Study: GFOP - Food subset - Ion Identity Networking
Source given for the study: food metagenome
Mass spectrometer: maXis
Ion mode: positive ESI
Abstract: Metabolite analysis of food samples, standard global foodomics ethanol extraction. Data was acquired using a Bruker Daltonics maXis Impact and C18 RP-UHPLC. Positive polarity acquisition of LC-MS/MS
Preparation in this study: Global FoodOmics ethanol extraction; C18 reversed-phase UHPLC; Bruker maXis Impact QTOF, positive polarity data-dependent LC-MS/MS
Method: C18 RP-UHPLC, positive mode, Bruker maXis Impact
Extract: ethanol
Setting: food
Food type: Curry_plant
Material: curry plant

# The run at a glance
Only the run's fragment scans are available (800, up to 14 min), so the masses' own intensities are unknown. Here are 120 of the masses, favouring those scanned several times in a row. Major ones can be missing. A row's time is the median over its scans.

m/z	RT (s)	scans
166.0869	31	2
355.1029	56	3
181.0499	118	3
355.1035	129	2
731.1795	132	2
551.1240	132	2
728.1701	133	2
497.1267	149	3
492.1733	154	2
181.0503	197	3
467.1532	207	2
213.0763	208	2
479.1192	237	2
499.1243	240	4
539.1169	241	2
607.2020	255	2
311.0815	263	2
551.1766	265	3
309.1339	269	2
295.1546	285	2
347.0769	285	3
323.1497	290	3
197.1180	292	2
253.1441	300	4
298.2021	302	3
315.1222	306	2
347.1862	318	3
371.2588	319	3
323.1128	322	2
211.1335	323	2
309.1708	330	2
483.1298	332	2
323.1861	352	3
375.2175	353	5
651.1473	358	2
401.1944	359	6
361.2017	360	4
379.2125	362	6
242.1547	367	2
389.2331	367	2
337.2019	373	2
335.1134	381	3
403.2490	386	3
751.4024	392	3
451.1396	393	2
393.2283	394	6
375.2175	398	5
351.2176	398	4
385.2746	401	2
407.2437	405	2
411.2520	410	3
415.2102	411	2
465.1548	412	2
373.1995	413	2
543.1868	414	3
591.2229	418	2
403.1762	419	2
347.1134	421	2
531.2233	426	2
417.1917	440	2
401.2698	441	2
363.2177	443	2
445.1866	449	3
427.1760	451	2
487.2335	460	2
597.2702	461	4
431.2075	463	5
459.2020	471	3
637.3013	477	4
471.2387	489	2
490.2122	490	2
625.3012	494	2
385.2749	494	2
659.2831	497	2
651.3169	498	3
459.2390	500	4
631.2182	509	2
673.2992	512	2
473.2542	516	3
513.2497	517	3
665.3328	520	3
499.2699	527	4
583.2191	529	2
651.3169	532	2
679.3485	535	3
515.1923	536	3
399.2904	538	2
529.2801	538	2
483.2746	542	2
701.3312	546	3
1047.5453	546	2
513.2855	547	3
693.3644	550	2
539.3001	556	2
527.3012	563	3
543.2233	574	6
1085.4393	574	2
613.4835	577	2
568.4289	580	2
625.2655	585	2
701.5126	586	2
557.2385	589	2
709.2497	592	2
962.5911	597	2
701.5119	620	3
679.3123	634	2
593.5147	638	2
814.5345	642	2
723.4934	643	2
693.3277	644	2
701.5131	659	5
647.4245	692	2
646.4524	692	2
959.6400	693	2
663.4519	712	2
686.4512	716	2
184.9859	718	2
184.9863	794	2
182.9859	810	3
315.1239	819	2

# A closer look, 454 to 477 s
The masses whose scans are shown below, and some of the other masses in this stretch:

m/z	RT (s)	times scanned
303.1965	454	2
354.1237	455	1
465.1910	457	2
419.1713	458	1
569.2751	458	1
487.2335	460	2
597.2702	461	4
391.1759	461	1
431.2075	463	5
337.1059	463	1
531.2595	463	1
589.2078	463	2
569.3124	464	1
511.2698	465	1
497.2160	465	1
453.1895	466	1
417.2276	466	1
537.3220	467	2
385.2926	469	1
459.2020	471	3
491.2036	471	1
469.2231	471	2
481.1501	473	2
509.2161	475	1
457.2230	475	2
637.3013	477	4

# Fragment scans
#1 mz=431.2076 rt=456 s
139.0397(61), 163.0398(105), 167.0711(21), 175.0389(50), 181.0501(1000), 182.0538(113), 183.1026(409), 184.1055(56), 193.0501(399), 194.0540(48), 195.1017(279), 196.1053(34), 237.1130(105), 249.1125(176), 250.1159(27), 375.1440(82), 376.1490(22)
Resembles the [M+H]+ spectrum of Arzanol (CCc1oc(=O)c(Cc2c(O)c(CC=C(C)C)c(O)c(C(C)=O)c2O)c(O)c1C, m/z 403.1751); the precursor differs by +C2H4. Formula C24H30O7, [M+H]+. The link is tentative.
Annotated peaks: 375.1440 = C20H23O7+ (loss of C4H8) | 249.1125 = C14H17O4+ (loss of C10H14O3) | 237.1130 = C13H17O4+ (loss of C11H14O3) | 195.1017 = C11H15O3+ | 193.0501 = C10H9O4+ | 183.1026 = C10H15O3+ | 181.0501 = C9H9O4+

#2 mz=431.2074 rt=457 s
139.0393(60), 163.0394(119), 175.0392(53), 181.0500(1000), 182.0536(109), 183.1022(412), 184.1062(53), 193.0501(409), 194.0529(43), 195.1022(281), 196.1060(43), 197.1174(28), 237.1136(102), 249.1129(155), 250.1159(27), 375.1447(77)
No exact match. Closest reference: Arzanol, CCc1oc(=O)c(Cc2c(O)c(CC=C(C)C)c(O)c(C(C)=O)c2O)c(O)c1C ([M+H]+ 403.1751), shifted by +28.0313 (+C2H4). Formula C24H30O7, [M+H]+. The link is tentative.
Annotated peaks: 375.1447 = C20H23O7+ (loss of C4H8) | 249.1129 = C14H17O4+ (loss of C10H14O3) | 237.1136 = C13H17O4+ (loss of C11H14O3) | 195.1022 = C11H15O3+ | 193.0501 = C10H9O4+ | 183.1022 = C10H15O3+ | 181.0500 = C9H9O4+

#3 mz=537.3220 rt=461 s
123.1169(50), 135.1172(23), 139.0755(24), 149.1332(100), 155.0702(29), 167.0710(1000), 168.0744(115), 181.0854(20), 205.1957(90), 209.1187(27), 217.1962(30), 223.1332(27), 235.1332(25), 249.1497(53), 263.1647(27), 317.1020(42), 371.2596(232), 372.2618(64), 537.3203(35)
Small ions: 149.1332 C11H17+. Candidate ion formulas, none certain: C25H49N2O8S+ 0.10.

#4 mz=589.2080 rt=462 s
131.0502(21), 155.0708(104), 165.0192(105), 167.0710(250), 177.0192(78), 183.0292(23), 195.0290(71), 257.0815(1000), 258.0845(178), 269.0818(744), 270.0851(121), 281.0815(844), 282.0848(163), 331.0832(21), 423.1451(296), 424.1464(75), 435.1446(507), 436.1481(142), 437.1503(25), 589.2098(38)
No confident match or formula.

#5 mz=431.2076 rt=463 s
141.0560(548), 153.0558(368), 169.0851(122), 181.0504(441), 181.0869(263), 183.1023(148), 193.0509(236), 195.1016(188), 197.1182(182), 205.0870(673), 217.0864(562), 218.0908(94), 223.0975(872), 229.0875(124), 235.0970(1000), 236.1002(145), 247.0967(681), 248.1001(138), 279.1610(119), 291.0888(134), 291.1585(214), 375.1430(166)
Ion C24H31O7+, likely [M+H]+ of C24H30O7; structure open. (p = 0.85).
Annotated peaks: 375.1430 = C20H23O7+ (loss of C4H8) | 291.1585 = C17H23O4+ (loss of C7H8O3) | 279.1610 = C16H23O4+ (loss of C8H8O3) | 247.0967 = C14H15O4+ (loss of C10H16O3) | 235.0970 = C13H15O4+ (loss of C11H16O3) | 229.0875 = C14H13O3+ | 223.0975 = C12H15O4+ | 217.0864 = C13H13O3+ | 205.0870 = C12H13O3+ | 197.1182 = C11H17O3+ | 195.1016 = C11H15O3+ | 193.0509 = C10H9O4+ | 183.1023 = C10H15O3+ | 181.0869 = C10H13O3+ | 181.0504 = C9H9O4+ | 153.0558 = C8H9O3+
Structure candidates for C24H30O7 [M+H]+, most likely first: CCC(C)C(=O)c1c(O)c(CC=C(C)C)c(O)c(Cc2c(O)c(C)c(C)oc2=O)c1O (44%) | not listed (56%)

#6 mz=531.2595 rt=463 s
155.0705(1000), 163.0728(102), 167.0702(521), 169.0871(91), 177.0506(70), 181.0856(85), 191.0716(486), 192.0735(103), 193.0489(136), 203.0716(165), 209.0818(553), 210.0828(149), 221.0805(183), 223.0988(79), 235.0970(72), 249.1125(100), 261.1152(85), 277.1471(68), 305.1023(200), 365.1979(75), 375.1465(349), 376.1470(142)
Ion C29H39O9+, likely [M+H]+ of C29H38O9; structure open. (p = 0.84).
Annotated peaks: 375.1465 = C20H23O7+ (loss of C9H16O2) | 365.1979 = C20H29O6+ (loss of C9H10O3) | 305.1023 = C16H17O6+ | 249.1125 = C14H17O4+ | 235.0970 = C13H15O4+ | 221.0805 = C12H13O4+ | 209.0818 = C11H13O4+ | 203.0716 = C12H11O3+ | 193.0489 = C10H9O4+ | 191.0716 = C11H11O3+ | 181.0856 = C10H13O3+ | 169.0871 = C9H13O3+

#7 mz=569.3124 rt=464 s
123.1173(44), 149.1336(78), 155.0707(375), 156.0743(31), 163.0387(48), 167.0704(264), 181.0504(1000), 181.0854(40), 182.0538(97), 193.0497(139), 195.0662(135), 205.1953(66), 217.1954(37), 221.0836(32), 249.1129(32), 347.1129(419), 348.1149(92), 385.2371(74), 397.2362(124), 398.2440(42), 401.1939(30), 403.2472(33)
Best ion formula, uncertain: C33H45O8+. (p = 0.59).
Annotated peaks: 397.2362 = C25H33O4+ (loss of C8H12O4) | 385.2371 = C24H33O4+ (loss of C9H12O4) | 347.1129 = C18H19O7+ | 205.1953 = C15H25+ | 195.0662 = C10H11O4+ | 193.0497 = C10H9O4+ | 181.0504 = C9H9O4+ | 163.0387 = C9H7O3+ | 149.1336 = C11H17+ | 123.1173 = C9H15+

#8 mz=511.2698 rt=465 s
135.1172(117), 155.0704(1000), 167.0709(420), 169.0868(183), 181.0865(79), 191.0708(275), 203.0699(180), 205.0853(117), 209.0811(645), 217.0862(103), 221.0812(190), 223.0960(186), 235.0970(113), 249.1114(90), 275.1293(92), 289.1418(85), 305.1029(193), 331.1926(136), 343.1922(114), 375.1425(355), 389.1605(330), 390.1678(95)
Ion C30H39O7+, likely [M+H]+ of C30H38O7; structure open. (p = 0.91).
Annotated peaks: 389.1605 = C21H25O7+ (loss of C9H14) | 375.1425 = C20H23O7+ (loss of C10H16) | 343.1922 = C21H27O4+ (loss of C9H12O3) | 331.1926 = C20H27O4+ (loss of C10H12O3) | 305.1029 = C16H17O6+ | 275.1293 = C16H19O4+ | 249.1114 = C14H17O4+ | 235.0970 = C13H15O4+ | 223.0960 = C12H15O4+ | 221.0812 = C12H13O4+ | 217.0862 = C13H13O3+ | 209.0811 = C11H13O4+ | 205.0853 = C12H13O3+ | 203.0699 = C12H11O3+ | 191.0708 = C11H11O3+ | 181.0865 = C10H13O3+ | 169.0868 = C9H13O3+ | 135.1172 = C10H15+

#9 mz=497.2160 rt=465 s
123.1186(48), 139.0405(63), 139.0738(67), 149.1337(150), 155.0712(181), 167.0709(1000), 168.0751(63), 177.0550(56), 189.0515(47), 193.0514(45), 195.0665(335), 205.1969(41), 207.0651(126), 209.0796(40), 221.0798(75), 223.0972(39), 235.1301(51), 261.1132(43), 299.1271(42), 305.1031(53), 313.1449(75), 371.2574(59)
Small ions: 149.1337 C11H17+.

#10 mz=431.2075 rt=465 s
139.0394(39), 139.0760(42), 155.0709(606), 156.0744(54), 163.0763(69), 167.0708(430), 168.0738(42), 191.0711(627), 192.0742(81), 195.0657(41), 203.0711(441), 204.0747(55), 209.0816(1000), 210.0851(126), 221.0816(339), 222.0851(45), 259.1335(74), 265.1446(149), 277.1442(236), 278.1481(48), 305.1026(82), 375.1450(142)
The ion is C24H31O7+. (p = 1.00). Class: Organooxygen compounds.
Annotated peaks: 375.1450 = C20H23O7+ (loss of C4H8) | 305.1026 = C16H17O6+ (loss of C8H14O) | 277.1442 = C16H21O4+ (loss of C8H10O3) | 265.1446 = C15H21O4+ (loss of C9H10O3) | 259.1335 = C16H19O3+ (loss of C8H12O4) | 221.0816 = C12H13O4+ | 209.0816 = C11H13O4+ | 203.0711 = C12H11O3+ | 195.0657 = C10H11O4+ | 191.0711 = C11H11O3+ | 163.0763 = C10H11O2+ | 139.0760 = C8H11O2+

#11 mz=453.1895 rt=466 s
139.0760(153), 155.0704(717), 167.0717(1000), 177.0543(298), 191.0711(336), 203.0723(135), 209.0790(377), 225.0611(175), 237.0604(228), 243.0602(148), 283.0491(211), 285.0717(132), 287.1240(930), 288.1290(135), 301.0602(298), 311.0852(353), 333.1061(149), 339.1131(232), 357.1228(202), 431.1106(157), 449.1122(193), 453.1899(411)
Appears at about the same time as scan 1, and the two masses fit one molecule, C24H30O7, as [M+H]+ there and [M+Na]+ here. So this ion is probably C24H30NaO7+.

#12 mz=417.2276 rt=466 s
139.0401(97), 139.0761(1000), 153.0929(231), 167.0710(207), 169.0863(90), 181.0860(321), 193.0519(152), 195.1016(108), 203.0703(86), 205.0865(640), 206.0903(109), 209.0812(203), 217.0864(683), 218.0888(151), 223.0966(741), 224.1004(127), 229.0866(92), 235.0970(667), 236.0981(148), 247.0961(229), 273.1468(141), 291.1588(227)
Best ion formula, uncertain: C24H33O6+. (p = 0.81).
Annotated peaks: 291.1588 = C17H23O4+ (loss of C7H10O2) | 247.0961 = C14H15O4+ (loss of C10H18O2) | 235.0970 = C13H15O4+ (loss of C11H18O2) | 229.0866 = C14H13O3+ (loss of C10H20O3) | 223.0966 = C12H15O4+ (loss of C12H18O2) | 217.0864 = C13H13O3+ | 209.0812 = C11H13O4+ | 205.0865 = C12H13O3+ | 203.0703 = C12H11O3+ | 195.1016 = C11H15O3+ | 181.0860 = C10H13O3+ | 169.0863 = C9H13O3+ | 139.0761 = C8H11O2+ | 139.0401 = C7H7O3+

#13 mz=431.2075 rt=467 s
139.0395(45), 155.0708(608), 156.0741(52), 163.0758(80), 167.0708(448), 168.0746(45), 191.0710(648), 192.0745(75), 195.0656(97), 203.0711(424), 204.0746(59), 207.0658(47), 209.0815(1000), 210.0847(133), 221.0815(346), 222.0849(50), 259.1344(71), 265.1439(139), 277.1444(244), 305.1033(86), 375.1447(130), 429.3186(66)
The ion is C24H31O7+. (p = 1.00). Class: Organooxygen compounds.
Annotated peaks: 375.1447 = C20H23O7+ (loss of C4H8) | 305.1033 = C16H17O6+ (loss of C8H14O) | 277.1444 = C16H21O4+ (loss of C8H10O3) | 265.1439 = C15H21O4+ (loss of C9H10O3) | 259.1344 = C16H19O3+ (loss of C8H12O4) | 221.0815 = C12H13O4+ | 209.0815 = C11H13O4+ | 207.0658 = C11H11O4+ | 203.0711 = C12H11O3+ | 195.0656 = C10H11O4+ | 191.0710 = C11H11O3+ | 163.0758 = C10H11O2+ | 139.0395 = C7H7O3+

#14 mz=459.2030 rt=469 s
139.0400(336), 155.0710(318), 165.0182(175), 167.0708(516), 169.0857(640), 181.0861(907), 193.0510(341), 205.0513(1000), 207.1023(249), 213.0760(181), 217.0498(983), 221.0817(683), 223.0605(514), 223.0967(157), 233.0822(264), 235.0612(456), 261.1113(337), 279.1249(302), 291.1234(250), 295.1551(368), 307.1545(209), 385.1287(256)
Ion C25H31O8+, likely [M+H]+ of C25H30O8; structure open. (p = 0.92).
Annotated peaks: 385.1287 = C21H21O7+ (loss of C4H10O) | 307.1545 = C17H23O5+ (loss of C8H8O3) | 295.1551 = C16H23O5+ (loss of C9H8O3) | 291.1234 = C16H19O5+ (loss of C9H12O3) | 279.1249 = C15H19O5+ (loss of C10H12O3) | 261.1113 = C15H17O4+ (loss of C10H14O4) | 235.0612 = C12H11O5+ | 233.0822 = C13H13O4+ | 223.0967 = C12H15O4+ | 223.0605 = C11H11O5+ | 221.0817 = C12H13O4+ | 217.0498 = C12H9O4+ | 213.0760 = C10H13O5+ | 207.1023 = C12H15O3+ | 193.0510 = C10H9O4+ | 181.0861 = C10H13O3+ | 169.0857 = C9H13O3+ | 165.0182 = C8H5O4+ | 139.0400 = C7H7O3+

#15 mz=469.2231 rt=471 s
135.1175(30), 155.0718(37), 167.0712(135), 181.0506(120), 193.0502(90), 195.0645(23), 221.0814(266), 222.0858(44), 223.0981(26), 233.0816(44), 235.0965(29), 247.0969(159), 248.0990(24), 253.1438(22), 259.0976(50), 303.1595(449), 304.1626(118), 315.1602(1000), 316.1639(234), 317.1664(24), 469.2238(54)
Ion C27H33O7+, likely [M+H]+ of C27H32O7; structure open. (p = 0.87).
Annotated peaks: 469.2238 = C27H33O7+ precursor | 315.1602 = C19H23O4+ (loss of C8H10O3) | 303.1595 = C18H23O4+ (loss of C9H10O3) | 259.0976 = C15H15O4+ | 247.0969 = C14H15O4+ | 233.0816 = C13H13O4+ | 221.0814 = C12H13O4+ | 193.0502 = C10H9O4+ | 181.0506 = C9H9O4+
Structure candidates for C27H32O7 [M+H]+, most likely first: C=C(CCC=C(C)C)C1Cc2c(O)c(C(C)=O)c(O)c(Cc3c(O)c(C)c(CC)oc3=O)c2O1 (21%) | not listed (79%)

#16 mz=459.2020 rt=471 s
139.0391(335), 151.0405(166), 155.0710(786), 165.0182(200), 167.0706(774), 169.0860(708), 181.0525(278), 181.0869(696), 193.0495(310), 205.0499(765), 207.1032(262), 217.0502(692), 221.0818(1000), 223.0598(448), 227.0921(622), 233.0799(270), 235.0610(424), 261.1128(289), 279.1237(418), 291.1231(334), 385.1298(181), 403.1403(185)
Ion C25H31O8+, likely [M+H]+ of C25H30O8; structure open. (p = 0.92).
Annotated peaks: 403.1403 = C21H23O8+ (loss of C4H8) | 385.1298 = C21H21O7+ (loss of C4H10O) | 291.1231 = C16H19O5+ (loss of C9H12O3) | 279.1237 = C15H19O5+ (loss of C10H12O3) | 261.1128 = C15H17O4+ (loss of C10H14O4) | 235.0610 = C12H11O5+ | 227.0921 = C11H15O5+ | 223.0598 = C11H11O5+ | 221.0818 = C12H13O4+ | 217.0502 = C12H9O4+ | 207.1032 = C12H15O3+ | 205.0499 = C11H9O4+ | 193.0495 = C10H9O4+ | 181.0869 = C10H13O3+ | 169.0860 = C9H13O3+ | 165.0182 = C8H5O4+ | 139.0391 = C7H7O3+

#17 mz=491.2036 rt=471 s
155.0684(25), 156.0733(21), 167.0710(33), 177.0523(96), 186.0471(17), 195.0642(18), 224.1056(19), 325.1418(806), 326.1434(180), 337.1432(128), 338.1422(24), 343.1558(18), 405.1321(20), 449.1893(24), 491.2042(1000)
Appears at about the same time as scan 15, and the two masses fit one molecule, C27H32O7, as [M+H]+ there and [M+Na]+ here. The ion is then C27H32NaO7+.
Annotated peaks: 491.2042 = C27H32NaO7+ precursor | 325.1418 = C18H22NaO4+ (loss of C9H10O3) | 177.0523 = C8H10NaO3+

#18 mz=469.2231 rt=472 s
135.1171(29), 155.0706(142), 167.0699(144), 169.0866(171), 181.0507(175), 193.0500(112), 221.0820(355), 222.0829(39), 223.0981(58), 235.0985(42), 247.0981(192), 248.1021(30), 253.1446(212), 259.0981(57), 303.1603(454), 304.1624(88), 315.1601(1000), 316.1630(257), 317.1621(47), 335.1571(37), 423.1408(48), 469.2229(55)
Ion C27H33O7+, likely [M+H]+ of C27H32O7; structure open. (p = 0.86).
Annotated peaks: 469.2229 = C27H33O7+ precursor | 315.1601 = C19H23O4+ (loss of C8H10O3) | 303.1603 = C18H23O4+ (loss of C9H10O3) | 259.0981 = C15H15O4+ | 253.1446 = C14H21O4+ | 247.0981 = C14H15O4+ | 223.0981 = C12H15O4+ | 221.0820 = C12H13O4+ | 193.0500 = C10H9O4+ | 181.0507 = C9H9O4+ | 169.0866 = C9H13O3+
Structure candidates for C27H32O7 [M+H]+, most likely first: C=C(CCC=C(C)C)C1Cc2c(O)c(C(C)=O)c(O)c(Cc3c(O)c(C)c(CC)oc3=O)c2O1 (21%) | not listed (79%)

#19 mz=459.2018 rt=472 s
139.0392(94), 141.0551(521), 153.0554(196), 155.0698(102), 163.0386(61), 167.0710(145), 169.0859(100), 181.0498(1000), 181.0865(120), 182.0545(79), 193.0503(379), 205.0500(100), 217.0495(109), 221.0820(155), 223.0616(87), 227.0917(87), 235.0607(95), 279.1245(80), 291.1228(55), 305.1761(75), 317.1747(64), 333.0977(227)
Ion C25H31O8+, likely [M+H]+ of C25H30O8; structure open. A better scan would help confirm this. (p = 0.87).
Annotated peaks: 333.0977 = C17H17O7+ (loss of C8H14O) | 317.1747 = C19H25O4+ (loss of C6H6O4) | 305.1761 = C18H25O4+ (loss of C7H6O4) | 291.1228 = C16H19O5+ (loss of C9H12O3) | 279.1245 = C15H19O5+ (loss of C10H12O3) | 235.0607 = C12H11O5+ | 227.0917 = C11H15O5+ | 223.0616 = C11H11O5+ | 221.0820 = C12H13O4+ | 217.0495 = C12H9O4+ | 205.0500 = C11H9O4+ | 193.0503 = C10H9O4+ | 181.0865 = C10H13O3+ | 181.0498 = C9H9O4+ | 169.0859 = C9H13O3+ | 163.0386 = C9H7O3+ | 153.0554 = C8H9O3+ | 141.0551 = C7H9O3+ | 139.0392 = C7H7O3+

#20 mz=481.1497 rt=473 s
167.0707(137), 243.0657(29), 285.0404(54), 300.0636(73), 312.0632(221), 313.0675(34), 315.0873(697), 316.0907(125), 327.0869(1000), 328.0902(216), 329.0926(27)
Ion C26H25O9+, likely [M+H]+ of C26H24O9; structure open. (p = 0.94).
Annotated peaks: 327.0869 = C18H15O6+ (loss of C8H10O3) | 315.0873 = C17H15O6+ (loss of C9H10O3) | 312.0632 = C17H12O6+• | 285.0404 = C15H9O6+ (loss of C11H16O3)

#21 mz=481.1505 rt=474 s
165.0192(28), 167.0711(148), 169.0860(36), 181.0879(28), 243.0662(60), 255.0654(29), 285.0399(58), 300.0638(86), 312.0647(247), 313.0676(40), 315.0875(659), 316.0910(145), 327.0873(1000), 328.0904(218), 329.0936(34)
Ion C26H25O9+, likely [M+H]+ of C26H24O9; structure open. (p = 0.94).
Annotated peaks: 327.0873 = C18H15O6+ (loss of C8H10O3) | 315.0875 = C17H15O6+ (loss of C9H10O3) | 312.0647 = C17H12O6+• | 285.0399 = C15H9O6+ (loss of C11H16O3) | 243.0662 = C14H11O4+

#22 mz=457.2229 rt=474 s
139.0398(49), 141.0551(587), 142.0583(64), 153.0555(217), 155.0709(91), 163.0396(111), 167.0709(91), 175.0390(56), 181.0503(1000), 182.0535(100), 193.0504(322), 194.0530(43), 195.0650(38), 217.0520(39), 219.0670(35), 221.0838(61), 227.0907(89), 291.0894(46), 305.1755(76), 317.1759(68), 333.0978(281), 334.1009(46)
[M+H]+ of C26H32O7; a weak lead is CC(=O)c1c(O)c(CC=C(C)CCC=C(C)C)c(O)c(Cc2c(O)c(C)c(C)oc2=O)c1O or something close to it. (p = 0.52). Class: Prenol lipids.
Annotated peaks: 333.0978 = C17H17O7+ (loss of C9H16) | 317.1759 = C19H25O4+ (loss of C7H8O3) | 305.1755 = C18H25O4+ (loss of C8H8O3) | 227.0907 = C11H15O5+ | 193.0504 = C10H9O4+ | 181.0503 = C9H9O4+ | 175.0390 = C10H7O3+ | 163.0396 = C9H7O3+ | 153.0555 = C8H9O3+ | 141.0551 = C7H9O3+ | 139.0398 = C7H7O3+
Structure candidates for C26H32O7 [M+H]+, most likely first: CC(=O)c1c(O)c(CC=C(C)CCC=C(C)C)c(O)c(Cc2c(O)c(C)c(C)oc2=O)c1O (41%) | not listed (59%)

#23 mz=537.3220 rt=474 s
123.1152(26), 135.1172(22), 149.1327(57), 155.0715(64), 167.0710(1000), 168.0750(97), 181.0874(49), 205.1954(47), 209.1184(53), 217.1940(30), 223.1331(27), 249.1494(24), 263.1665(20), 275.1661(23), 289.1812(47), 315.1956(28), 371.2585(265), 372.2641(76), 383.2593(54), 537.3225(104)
Small ions: 149.1327 C11H17+.

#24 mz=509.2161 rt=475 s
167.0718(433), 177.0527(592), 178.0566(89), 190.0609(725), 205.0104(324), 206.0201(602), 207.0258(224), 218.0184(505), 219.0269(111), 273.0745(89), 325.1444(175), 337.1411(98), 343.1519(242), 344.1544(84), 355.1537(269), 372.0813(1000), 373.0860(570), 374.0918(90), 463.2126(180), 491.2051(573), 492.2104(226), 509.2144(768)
Best ion formula, uncertain: C27H34NaO8+. (p = 0.85).
Annotated peaks: 509.2144 = C27H34NaO8+ precursor | 491.2051 = C27H32NaO7+ (loss of H2O) | 463.2126 = C26H32NaO6+ (loss of CH2O2) | 372.0813 = C17H17NaO8+• | 343.1519 = C18H24NaO5+ (loss of C9H10O3) | 337.1411 = C19H22NaO4+ (loss of C8H12O4) | 325.1444 = C20H21O4+ (loss of C7H13NaO4) | 273.0745 = C13H14NaO5+ | 219.0269 = C9H8NaO5+ | 218.0184 = C9H7NaO5+• | 206.0201 = C8H7NaO5+• | 205.0104 = C8H6NaO5+ | 190.0609 = C9H11NaO3+• | 177.0527 = C8H10NaO3+

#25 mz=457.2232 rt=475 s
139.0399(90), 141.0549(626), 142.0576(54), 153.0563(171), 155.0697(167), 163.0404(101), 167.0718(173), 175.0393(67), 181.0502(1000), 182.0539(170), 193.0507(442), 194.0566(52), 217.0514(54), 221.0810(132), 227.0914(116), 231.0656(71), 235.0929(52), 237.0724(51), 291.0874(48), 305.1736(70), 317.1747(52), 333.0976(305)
[M+H]+ of C26H32O7; a weak lead is CC(=O)c1c(O)c(CC=C(C)CCC=C(C)C)c(O)c(Cc2c(O)c(C)c(C)oc2=O)c1O or something close to it. (p = 0.52). Class: Prenol lipids.
Annotated peaks: 333.0976 = C17H17O7+ (loss of C9H16) | 317.1747 = C19H25O4+ (loss of C7H8O3) | 305.1736 = C18H25O4+ (loss of C8H8O3) | 291.0874 = C15H15O6+ (loss of C11H18O) | 231.0656 = C13H11O4+ | 227.0914 = C11H15O5+ | 221.0810 = C12H13O4+ | 193.0507 = C10H9O4+ | 181.0502 = C9H9O4+ | 175.0393 = C10H7O3+ | 141.0549 = C7H9O3+ | 139.0399 = C7H7O3+
Structure candidates for C26H32O7 [M+H]+, most likely first: CC(=O)c1c(O)c(CC=C(C)CCC=C(C)C)c(O)c(Cc2c(O)c(C)c(C)oc2=O)c1O (41%) | not listed (59%)

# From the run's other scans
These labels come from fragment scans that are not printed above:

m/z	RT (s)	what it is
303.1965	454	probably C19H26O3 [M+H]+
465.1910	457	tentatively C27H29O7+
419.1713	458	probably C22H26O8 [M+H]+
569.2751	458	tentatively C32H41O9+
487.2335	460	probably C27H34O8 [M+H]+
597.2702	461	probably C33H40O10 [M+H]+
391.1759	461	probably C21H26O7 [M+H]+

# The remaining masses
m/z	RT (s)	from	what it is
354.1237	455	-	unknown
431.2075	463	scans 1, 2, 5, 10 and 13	probably C24H30O7 [M+H]+
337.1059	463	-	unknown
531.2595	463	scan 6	probably C29H38O9 [M+H]+
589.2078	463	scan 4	unknown
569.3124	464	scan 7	tentatively C33H45O8+
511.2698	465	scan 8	probably C30H38O7 [M+H]+
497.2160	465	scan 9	unknown
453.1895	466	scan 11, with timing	probably [M+Na]+ of the molecule that gives 431.2075 (C24H30O7)
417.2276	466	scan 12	tentatively C24H33O6+
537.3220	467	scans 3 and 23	unknown
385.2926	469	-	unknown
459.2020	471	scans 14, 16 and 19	probably C25H30O8 [M+H]+
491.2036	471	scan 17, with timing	probably [M+Na]+ of the molecule that gives 469.2231 (C27H32O7)
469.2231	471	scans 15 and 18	probably C27H32O7 [M+H]+
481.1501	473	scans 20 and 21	probably C26H24O9 [M+H]+
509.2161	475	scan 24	tentatively C27H34NaO8+
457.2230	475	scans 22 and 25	tentatively CC(=O)c1c(O)c(CC=C(C)CCC=C(C)C)c(O)c(Cc2c(O)c(C)c(C)oc2=O)c1O or an isomer, C26H32O7 [M+H]+
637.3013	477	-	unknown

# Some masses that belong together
- At 463 s, 2 masses probably come from one molecule, C24H30O7: 431.2075 [M+H]+ and 453.1895 [M+Na]+.
- At 471 s, 2 masses probably come from one molecule, C27H32O7: 469.2231 [M+H]+ and 491.2036 [M+Na]+.